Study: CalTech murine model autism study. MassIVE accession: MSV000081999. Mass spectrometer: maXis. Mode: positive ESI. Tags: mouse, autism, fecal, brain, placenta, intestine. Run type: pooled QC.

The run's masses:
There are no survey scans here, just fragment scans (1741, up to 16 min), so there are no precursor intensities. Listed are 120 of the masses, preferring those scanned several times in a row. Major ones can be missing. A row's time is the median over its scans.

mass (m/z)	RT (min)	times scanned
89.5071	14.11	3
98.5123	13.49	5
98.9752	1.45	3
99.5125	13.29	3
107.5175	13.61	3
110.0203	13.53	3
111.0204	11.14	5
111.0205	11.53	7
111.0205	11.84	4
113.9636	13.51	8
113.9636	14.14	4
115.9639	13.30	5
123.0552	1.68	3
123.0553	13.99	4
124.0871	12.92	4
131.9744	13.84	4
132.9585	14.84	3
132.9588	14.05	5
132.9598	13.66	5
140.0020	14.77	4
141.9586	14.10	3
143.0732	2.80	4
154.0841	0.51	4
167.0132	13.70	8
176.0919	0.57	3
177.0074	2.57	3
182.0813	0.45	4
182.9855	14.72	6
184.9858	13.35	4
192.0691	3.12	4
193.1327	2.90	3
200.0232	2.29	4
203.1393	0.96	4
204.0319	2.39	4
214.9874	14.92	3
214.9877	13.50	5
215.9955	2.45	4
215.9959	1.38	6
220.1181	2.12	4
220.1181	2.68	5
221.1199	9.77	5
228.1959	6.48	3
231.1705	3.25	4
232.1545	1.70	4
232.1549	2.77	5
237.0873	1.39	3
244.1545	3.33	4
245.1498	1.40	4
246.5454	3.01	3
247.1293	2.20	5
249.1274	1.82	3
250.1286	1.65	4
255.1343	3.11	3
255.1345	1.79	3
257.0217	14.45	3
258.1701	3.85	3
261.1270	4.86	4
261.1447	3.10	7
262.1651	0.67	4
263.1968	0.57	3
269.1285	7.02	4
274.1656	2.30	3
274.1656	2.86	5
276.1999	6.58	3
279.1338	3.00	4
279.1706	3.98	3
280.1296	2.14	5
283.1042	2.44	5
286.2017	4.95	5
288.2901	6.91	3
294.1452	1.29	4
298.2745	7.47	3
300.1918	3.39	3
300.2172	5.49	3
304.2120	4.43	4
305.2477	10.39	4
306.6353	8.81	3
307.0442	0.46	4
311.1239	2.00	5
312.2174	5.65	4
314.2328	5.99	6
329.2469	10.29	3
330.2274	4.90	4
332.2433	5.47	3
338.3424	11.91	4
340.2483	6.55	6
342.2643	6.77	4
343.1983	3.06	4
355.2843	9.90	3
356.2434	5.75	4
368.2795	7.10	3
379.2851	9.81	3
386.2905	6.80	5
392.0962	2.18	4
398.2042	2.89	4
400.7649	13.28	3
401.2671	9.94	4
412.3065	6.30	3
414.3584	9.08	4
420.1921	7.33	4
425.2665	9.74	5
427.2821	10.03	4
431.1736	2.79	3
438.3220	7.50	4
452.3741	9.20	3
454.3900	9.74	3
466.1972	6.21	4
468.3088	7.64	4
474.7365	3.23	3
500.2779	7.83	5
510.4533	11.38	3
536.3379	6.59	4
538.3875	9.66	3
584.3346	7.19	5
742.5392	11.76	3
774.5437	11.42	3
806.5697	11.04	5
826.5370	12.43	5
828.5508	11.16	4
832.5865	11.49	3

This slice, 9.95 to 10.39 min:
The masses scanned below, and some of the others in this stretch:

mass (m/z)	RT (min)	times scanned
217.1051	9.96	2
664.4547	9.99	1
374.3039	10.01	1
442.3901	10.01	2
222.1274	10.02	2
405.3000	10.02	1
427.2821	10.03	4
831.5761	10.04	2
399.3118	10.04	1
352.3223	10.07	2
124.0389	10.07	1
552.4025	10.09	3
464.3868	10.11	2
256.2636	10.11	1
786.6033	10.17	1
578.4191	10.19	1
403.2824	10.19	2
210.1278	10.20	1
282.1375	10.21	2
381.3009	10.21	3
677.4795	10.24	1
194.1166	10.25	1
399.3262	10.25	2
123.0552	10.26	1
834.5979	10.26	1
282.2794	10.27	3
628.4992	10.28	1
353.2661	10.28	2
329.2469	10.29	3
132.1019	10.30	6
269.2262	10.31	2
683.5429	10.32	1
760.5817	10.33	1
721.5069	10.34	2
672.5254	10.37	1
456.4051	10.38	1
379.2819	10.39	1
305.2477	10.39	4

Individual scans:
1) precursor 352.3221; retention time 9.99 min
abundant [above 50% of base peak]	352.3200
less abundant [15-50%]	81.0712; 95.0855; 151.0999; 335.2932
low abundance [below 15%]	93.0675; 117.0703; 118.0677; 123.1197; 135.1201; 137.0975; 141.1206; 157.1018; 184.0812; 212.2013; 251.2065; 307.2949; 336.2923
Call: Tentative composition C22H42NO2+.

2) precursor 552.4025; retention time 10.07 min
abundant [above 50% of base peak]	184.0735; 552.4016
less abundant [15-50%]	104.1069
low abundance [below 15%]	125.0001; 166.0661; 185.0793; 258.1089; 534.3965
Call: Fragments are those of a lysophosphatidylcholine. Mass fits LPC 20:0, C28H58NO7P, as [M+H]+.
Peaks:
- m/z 104.1069 C5H14NO+
- m/z 125.0001 C2H6O4P+
- m/z 184.0735 C5H15NO4P+
- m/z 552.4016 C28H59NO7P+ (precursor)

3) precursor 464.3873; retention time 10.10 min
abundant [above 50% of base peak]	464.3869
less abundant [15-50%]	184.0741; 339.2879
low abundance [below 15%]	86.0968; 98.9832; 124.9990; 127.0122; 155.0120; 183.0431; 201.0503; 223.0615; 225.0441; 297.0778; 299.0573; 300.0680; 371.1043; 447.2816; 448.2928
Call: Ion C25H55NO4P+, likely [M+H]+ of C25H54NO4P; structure open.

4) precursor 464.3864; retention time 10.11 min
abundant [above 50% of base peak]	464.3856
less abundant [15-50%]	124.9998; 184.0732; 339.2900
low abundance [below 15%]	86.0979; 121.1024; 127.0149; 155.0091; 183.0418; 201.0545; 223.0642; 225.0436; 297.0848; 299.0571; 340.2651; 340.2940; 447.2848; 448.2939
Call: Ion C25H55NO4P+, likely [M+H]+ of C25H54NO4P; structure open.

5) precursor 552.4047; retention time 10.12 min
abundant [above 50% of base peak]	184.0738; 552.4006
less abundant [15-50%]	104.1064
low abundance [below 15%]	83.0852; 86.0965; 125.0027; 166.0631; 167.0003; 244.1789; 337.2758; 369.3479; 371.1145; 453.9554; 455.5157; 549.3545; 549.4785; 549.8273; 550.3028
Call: Fragments are those of a lysophosphatidylcholine. Mass fits LPC 20:0, C28H58NO7P, as [M+H]+.
Peaks:
- m/z 83.0852 C6H11+
- m/z 86.0965 C5H12N+
- m/z 104.1064 C5H14NO+
- m/z 166.0631 C5H13NO3P+
- m/z 184.0738 C5H15NO4P+
- m/z 552.4006 C28H59NO7P+ (precursor)

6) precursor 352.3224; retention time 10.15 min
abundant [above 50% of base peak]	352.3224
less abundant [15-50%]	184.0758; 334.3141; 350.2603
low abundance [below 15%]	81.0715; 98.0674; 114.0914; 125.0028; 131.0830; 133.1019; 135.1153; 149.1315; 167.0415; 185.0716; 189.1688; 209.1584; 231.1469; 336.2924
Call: Fragments with one fitting formula: 133.1019 C10H13+, 114.0914 C6H12NO+.

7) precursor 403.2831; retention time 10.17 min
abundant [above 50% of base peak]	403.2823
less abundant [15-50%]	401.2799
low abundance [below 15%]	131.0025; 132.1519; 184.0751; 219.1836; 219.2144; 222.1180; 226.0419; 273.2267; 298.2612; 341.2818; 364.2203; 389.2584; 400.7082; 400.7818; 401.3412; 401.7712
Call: Tentative composition C23H40NaO4+. Another ion of the same compound would help confirm this.

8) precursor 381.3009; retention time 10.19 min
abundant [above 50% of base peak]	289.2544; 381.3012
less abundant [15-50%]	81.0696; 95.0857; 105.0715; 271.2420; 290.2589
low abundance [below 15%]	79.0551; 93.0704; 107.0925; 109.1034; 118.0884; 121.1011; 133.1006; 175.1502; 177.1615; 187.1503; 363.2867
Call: Tentative composition C23H41O4+. This scan alone may not settle the call.

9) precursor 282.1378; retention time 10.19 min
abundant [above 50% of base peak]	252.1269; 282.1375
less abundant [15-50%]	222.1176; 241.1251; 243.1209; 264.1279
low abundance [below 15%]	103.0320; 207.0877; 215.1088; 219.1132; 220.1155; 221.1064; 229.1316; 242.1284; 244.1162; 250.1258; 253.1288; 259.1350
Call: Losses from the precursor: H2O to 264.1279, CH2O to 252.1269, C2H4O2 to 222.1176.

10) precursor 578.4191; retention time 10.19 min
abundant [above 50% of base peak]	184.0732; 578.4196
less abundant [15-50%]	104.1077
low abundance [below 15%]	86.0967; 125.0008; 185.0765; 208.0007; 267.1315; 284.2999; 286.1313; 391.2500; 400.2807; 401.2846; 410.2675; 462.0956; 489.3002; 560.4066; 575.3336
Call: Lipid: LPC 22:1 (C30H60NO7P, [M+H]+).
Peaks:
- m/z 86.0967 C5H12N+
- m/z 104.1077 C5H14NO+
- m/z 125.0008 C2H6O4P+
- m/z 184.0732 C5H15NO4P+
- m/z 560.4066 C30H59NO6P+
- m/z 578.4196 C30H61NO7P+ (precursor)

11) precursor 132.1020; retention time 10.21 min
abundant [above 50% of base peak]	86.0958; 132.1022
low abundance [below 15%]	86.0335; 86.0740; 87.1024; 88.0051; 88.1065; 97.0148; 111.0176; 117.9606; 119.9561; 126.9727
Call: Ion C6H14NO2+, likely [M+H]+ of C6H13NO2; structure open. This scan alone may not settle the call. Confidence 0.92.
Structure candidates for C6H13NO2 [M+H]+, most likely first:
- Leucine, CC(C)CC(N)C(=O)O: 0.42
- Isoleucine, CCC(C)C(N)C(=O)O: 0.08
- not listed: 0.50
Peaks:
- m/z 86.0958 C5H12N+
- m/z 132.1022 C6H14NO2+ (precursor)

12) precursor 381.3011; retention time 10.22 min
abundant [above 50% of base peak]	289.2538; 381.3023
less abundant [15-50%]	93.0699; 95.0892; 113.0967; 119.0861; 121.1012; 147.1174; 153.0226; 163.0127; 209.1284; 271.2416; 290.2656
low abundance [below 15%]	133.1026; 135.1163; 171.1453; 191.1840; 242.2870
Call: Tentative composition C23H41O4+.

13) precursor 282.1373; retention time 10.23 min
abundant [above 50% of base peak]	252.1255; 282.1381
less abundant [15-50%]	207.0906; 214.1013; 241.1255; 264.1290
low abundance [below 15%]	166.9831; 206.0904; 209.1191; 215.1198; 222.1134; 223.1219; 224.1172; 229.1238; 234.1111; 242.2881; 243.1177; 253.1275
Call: Losses from the precursor: CH2O to 252.1255.

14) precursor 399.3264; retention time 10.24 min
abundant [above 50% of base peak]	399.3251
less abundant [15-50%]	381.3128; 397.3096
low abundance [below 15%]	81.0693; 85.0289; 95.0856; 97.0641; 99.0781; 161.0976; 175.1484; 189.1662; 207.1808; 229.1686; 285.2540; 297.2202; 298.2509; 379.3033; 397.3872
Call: Tentative composition C27H43O2+.

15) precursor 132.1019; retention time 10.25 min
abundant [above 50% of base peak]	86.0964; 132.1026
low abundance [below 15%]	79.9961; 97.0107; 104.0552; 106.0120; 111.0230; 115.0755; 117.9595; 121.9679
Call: Ion C6H14NO2+, likely [M+H]+ of C6H13NO2; structure open. Confidence 0.96.
Structure candidates for C6H13NO2 [M+H]+, most likely first:
- Leucine, CC(C)CC(N)C(=O)O: 0.33
- Isoleucine, CCC(C)C(N)C(=O)O: 0.06
- not listed: 0.61
Peaks:
- m/z 86.0964 C5H12N+
- m/z 132.1026 C6H14NO2+ (precursor)

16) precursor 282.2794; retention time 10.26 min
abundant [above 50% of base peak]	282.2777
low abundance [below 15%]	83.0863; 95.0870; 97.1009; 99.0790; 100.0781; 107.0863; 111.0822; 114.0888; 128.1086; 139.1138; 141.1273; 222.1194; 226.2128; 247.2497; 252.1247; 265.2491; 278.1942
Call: Fragments with one fitting formula: 97.1009 C7H13+, 83.0863 C6H11+.

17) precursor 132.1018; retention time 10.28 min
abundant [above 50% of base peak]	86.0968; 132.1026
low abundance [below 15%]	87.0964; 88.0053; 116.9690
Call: Ion C6H14NO2+, likely [M+H]+ of C6H13NO2; structure open. Confidence 0.94.
Structure candidates for C6H13NO2 [M+H]+, most likely first:
- Leucine, CC(C)CC(N)C(=O)O: 0.27
- not listed: 0.73
Peaks:
- m/z 86.0968 C5H12N+
- m/z 132.1026 C6H14NO2+ (precursor)

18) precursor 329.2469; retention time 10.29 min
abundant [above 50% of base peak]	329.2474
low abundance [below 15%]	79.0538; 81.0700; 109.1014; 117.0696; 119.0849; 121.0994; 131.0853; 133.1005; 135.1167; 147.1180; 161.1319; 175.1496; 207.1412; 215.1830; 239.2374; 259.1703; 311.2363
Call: Ion formula C22H33O2+; adduct and structure open. Confidence 1.00.
Peaks:
- m/z 79.0538 C6H7+
- m/z 81.0700 C6H9+
- m/z 109.1014 C8H13+
- m/z 117.0696 C9H9+
- m/z 119.0849 C9H11+
- m/z 131.0853 C10H11+
- m/z 133.1005 C10H13+
- m/z 135.1167 C10H15+
- m/z 147.1180 C11H15+
- m/z 161.1319 C12H17+
- m/z 259.1703 C17H23O2+
- m/z 311.2363 C22H31O+
- m/z 329.2474 C22H33O2+ (precursor)

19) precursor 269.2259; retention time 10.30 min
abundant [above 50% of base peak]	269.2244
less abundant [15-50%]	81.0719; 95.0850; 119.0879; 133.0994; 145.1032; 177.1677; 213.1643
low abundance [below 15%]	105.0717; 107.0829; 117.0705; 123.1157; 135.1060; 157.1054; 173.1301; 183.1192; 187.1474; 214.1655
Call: Losses from the precursor: C4H8 to 213.1643. Fragments with one fitting formula: 117.0705 C9H9+, 95.0850 C7H11+.

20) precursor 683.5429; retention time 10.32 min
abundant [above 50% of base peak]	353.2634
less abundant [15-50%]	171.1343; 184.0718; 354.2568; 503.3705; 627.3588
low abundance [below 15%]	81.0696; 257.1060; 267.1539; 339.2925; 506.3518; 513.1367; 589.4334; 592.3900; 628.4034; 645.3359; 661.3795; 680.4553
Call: Fragments with one fitting formula: 81.0696 C6H9+.

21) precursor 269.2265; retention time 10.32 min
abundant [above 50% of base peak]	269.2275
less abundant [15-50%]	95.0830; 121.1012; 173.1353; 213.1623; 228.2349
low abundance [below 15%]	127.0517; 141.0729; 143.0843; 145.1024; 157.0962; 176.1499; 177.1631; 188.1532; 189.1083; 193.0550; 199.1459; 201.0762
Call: Tentative composition C20H29+.

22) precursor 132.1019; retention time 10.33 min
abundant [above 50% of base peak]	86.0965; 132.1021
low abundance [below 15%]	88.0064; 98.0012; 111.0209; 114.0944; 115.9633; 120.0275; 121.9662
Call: [M+H]+ of C6H13NO2; a weak lead is Leucine, CC(C)CC(N)C(=O)O or something close to it. Confidence 0.58. Class: Carboxylic acids and derivatives. This scan alone may not settle the call.
Peaks:
- m/z 86.0965 C5H12N+
- m/z 132.1021 C6H14NO2+ (precursor)

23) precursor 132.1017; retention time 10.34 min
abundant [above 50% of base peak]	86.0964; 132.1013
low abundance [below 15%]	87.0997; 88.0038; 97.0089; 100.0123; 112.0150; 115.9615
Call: Ion C6H14NO2+, likely [M+H]+ of C6H13NO2; structure open. Confidence 0.92. Class: Carboxylic acids and derivatives. This scan alone may not settle the call.
Structure candidates for C6H13NO2 [M+H]+, most likely first:
- Leucine, CC(C)CC(N)C(=O)O: 0.47
- Isoleucine, CCC(C)C(N)C(=O)O: 0.06
- not listed: 0.47
Peaks:
- m/z 86.0964 C5H12N+
- m/z 132.1013 C6H14NO2+ (precursor)

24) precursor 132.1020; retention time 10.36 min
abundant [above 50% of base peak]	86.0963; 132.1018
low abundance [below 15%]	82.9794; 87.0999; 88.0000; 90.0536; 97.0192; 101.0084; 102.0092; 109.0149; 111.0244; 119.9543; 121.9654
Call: [M+H]+ of C6H13NO2; a weak lead is Leucine, CC(C)CC(N)C(=O)O or something close to it. This scan alone may not settle the call. Confidence 0.59.
Peaks:
- m/z 86.0963 C5H12N+
- m/z 132.1018 C6H14NO2+ (precursor)

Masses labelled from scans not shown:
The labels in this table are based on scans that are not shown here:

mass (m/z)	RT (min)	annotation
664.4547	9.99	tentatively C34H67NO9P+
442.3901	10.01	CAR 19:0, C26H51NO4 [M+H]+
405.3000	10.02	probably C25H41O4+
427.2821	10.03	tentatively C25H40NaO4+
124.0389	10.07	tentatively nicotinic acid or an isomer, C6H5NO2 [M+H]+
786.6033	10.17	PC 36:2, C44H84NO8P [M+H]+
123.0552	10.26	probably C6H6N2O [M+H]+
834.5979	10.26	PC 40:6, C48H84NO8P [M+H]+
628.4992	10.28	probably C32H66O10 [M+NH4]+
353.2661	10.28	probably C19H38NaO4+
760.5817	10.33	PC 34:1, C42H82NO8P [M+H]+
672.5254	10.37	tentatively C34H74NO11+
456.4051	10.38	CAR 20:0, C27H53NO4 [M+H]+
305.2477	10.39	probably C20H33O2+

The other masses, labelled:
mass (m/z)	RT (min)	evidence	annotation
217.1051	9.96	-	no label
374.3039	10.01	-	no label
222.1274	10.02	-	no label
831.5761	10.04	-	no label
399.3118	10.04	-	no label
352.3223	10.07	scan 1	tentatively C22H42NO2+
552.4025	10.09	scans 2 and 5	LPC 20:0, C28H58NO7P [M+H]+
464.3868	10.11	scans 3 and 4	probably C25H54NO4P [M+H]+
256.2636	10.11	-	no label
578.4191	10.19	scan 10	LPC 22:1, C30H60NO7P [M+H]+
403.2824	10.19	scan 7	tentatively C23H40NaO4+
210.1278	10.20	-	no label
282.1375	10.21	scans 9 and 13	no label
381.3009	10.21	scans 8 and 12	tentatively C23H41O4+
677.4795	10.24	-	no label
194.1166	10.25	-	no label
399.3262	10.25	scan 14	tentatively C27H43O2+
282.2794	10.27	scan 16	no label
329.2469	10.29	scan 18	C22H33O2+
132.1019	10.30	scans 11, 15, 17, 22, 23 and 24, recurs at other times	tentatively Leucine or an isomer, C6H13NO2 [M+H]+ (perhaps background, or a peak's tail)
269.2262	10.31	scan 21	tentatively C20H29+
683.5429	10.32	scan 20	no label
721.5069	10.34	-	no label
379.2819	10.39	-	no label